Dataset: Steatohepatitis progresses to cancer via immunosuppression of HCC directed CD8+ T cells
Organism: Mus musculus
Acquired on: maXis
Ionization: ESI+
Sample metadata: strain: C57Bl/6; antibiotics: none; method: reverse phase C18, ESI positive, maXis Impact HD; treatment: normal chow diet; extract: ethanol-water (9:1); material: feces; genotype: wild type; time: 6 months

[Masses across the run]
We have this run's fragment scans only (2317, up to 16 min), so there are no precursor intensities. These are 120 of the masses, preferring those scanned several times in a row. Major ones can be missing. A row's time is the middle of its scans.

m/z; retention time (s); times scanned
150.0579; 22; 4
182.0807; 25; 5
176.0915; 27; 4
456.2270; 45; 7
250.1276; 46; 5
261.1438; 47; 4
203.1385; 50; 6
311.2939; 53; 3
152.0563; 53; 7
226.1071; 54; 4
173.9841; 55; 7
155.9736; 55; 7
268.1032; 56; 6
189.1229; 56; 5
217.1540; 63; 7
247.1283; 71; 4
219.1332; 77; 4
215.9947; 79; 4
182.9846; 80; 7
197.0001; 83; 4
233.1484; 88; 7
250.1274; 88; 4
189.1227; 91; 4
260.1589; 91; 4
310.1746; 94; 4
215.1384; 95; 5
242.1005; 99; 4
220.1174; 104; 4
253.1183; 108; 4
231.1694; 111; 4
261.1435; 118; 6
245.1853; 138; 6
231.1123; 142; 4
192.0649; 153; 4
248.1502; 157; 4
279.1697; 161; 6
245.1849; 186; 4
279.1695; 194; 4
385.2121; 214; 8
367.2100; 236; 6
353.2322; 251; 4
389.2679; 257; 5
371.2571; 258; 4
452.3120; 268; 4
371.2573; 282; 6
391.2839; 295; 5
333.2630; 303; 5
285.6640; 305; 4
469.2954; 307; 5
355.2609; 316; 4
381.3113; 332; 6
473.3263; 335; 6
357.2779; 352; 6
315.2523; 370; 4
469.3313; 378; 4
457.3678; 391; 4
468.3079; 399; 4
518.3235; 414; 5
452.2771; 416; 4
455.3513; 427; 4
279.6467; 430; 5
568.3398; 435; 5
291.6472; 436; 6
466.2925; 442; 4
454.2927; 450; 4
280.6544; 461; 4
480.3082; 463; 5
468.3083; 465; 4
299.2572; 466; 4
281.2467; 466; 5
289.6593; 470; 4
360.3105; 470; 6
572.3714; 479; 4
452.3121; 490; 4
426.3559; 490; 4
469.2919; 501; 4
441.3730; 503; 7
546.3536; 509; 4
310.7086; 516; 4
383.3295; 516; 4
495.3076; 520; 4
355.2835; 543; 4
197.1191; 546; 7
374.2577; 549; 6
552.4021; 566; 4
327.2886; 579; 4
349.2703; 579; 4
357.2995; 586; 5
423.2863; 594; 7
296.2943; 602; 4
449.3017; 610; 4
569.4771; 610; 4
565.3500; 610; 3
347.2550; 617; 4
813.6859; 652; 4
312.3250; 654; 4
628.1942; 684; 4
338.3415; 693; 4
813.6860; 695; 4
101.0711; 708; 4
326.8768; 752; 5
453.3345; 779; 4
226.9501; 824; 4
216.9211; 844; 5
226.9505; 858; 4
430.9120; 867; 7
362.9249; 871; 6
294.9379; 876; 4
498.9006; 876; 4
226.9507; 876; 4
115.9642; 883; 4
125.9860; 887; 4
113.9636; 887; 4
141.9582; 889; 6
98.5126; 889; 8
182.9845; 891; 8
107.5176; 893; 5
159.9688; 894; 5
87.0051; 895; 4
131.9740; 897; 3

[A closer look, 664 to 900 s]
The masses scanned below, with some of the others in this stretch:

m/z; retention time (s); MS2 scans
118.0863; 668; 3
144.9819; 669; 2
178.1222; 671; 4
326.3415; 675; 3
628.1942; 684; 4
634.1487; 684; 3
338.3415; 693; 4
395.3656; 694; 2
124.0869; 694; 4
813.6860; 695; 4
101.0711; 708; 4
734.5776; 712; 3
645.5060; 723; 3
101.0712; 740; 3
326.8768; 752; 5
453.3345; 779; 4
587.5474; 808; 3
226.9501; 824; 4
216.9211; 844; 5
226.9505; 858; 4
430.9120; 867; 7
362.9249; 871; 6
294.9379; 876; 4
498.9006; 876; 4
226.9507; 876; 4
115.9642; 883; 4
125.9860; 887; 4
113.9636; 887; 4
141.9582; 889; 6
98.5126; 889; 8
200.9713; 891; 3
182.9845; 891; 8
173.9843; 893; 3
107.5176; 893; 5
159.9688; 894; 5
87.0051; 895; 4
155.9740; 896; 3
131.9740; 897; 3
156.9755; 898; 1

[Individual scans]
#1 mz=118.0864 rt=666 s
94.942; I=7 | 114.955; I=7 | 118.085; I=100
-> Ion formula C5H12NO2+; adduct and structure open. A better scan would help confirm this.

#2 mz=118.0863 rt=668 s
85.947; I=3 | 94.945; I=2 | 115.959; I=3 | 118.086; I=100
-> Ion formula C5H12NO2+; adduct and structure open. A better scan would help confirm this.

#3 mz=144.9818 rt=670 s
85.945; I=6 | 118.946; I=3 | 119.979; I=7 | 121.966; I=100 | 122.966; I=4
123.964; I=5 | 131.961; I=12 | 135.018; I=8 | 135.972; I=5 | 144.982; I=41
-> Reads as inorganic or metal-containing ion.

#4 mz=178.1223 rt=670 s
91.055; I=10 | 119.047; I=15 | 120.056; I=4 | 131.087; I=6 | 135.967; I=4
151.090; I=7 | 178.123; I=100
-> Ion formula C11H16NO+; adduct and structure open.

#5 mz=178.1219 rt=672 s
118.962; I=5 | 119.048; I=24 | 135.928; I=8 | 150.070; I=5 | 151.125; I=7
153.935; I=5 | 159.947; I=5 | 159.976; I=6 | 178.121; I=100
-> Tentative composition C11H16NO+.

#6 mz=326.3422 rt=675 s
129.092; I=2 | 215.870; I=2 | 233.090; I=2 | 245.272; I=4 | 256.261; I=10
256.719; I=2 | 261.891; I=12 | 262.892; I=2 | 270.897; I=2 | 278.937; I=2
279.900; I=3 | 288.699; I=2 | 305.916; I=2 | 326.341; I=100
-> Tentative composition C21H44NO+. A better scan would help confirm this.

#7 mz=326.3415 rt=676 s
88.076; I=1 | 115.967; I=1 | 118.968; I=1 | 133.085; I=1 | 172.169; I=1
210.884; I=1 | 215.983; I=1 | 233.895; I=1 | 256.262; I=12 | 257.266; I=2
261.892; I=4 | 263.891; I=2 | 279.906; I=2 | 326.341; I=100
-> C21H44NO+; most likely C21H43NO as [M+H]+. No structure assigned.
Peak formulas, by exact mass:
- m/z 88.076 C4H10NO+
- m/z 172.169 C10H22NO+
- m/z 256.262 C16H34NO+ (C5H10 lost)
- m/z 326.341 precursor

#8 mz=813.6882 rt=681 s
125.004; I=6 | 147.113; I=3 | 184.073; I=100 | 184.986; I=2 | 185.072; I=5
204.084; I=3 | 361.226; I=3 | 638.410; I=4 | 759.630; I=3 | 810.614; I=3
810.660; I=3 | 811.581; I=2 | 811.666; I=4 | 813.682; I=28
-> Probably SM 42:2;O2, C47H93N2O6P, as [M+H]+.
Peak formulas, by exact mass:
- m/z 184.073 C5H15NO4P+
- m/z 813.682 precursor

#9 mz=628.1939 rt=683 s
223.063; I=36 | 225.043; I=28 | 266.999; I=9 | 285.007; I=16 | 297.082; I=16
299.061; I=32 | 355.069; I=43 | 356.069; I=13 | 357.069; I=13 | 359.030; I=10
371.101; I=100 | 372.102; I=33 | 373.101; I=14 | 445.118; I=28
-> Reads as siloxane background ion.

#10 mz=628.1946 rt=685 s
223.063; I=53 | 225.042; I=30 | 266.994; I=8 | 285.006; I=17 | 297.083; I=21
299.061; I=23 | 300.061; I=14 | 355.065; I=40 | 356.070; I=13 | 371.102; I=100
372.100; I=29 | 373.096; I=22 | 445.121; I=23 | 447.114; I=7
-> Reads as siloxane background ion.

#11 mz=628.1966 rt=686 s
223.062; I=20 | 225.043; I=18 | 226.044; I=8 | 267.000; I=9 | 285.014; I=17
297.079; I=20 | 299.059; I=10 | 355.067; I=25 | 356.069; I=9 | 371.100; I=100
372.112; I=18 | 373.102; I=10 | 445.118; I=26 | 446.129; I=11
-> Reads as siloxane background ion. A better scan would help confirm this.

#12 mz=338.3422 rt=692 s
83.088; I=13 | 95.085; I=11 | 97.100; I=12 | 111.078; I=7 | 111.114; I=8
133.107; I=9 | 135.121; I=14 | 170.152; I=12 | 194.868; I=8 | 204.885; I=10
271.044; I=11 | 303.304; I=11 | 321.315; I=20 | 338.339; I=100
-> Tentative composition C22H44NO+.

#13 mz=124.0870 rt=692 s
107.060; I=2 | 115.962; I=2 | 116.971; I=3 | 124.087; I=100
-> Tentative composition C6H10N3+.

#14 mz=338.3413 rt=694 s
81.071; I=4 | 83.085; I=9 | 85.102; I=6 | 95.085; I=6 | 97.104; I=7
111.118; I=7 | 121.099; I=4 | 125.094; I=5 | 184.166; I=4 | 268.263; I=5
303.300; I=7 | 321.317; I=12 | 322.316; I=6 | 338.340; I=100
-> Ion formula C22H44NO+; adduct and structure open.

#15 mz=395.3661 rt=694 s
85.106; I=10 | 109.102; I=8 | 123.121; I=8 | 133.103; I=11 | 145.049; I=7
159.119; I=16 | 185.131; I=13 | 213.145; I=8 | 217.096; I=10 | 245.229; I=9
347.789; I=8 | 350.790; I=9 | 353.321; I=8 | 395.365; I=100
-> Tentative composition C29H47+. A better scan would help confirm this.

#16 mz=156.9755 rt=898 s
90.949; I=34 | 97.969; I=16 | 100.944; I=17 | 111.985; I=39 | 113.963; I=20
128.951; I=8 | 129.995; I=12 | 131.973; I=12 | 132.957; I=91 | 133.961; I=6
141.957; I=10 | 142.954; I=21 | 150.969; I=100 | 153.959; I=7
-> Reads as inorganic or metal-containing ion.

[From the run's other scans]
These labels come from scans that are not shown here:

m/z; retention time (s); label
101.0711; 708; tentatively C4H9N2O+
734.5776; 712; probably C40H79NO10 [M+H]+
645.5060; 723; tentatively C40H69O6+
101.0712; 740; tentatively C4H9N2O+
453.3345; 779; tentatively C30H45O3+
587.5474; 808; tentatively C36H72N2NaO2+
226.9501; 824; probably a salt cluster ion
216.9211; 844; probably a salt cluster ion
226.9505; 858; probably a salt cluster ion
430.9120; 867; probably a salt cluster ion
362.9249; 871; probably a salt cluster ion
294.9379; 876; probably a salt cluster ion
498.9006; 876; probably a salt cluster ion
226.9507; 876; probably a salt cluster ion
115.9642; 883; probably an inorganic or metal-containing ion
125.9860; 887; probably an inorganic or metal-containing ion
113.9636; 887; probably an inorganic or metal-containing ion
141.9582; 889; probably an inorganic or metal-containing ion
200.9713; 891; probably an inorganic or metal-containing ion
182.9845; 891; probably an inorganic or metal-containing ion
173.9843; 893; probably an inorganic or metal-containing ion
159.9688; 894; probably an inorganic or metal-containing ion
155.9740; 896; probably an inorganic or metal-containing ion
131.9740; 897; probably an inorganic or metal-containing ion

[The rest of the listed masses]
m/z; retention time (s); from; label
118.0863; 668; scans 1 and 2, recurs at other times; probably C5H12NO2+ (perhaps background, or a peak's tail)
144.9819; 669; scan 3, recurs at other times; probably an inorganic or metal-containing ion (perhaps background, or a peak's tail)
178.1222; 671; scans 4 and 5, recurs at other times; probably C11H16NO+ (perhaps background, or a peak's tail)
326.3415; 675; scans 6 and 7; probably C21H43NO [M+H]+
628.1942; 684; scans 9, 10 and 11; probably a siloxane background ion
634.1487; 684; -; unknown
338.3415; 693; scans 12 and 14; tentatively C22H44NO+
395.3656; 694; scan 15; tentatively C29H47+
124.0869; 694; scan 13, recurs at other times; tentatively C6H10N3+ (perhaps background, or a peak's tail)
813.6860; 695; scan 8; likely SM 42:2;O2, C47H93N2O6P [M+H]+
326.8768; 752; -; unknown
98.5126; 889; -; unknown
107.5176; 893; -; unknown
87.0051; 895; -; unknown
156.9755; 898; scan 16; probably an inorganic or metal-containing ion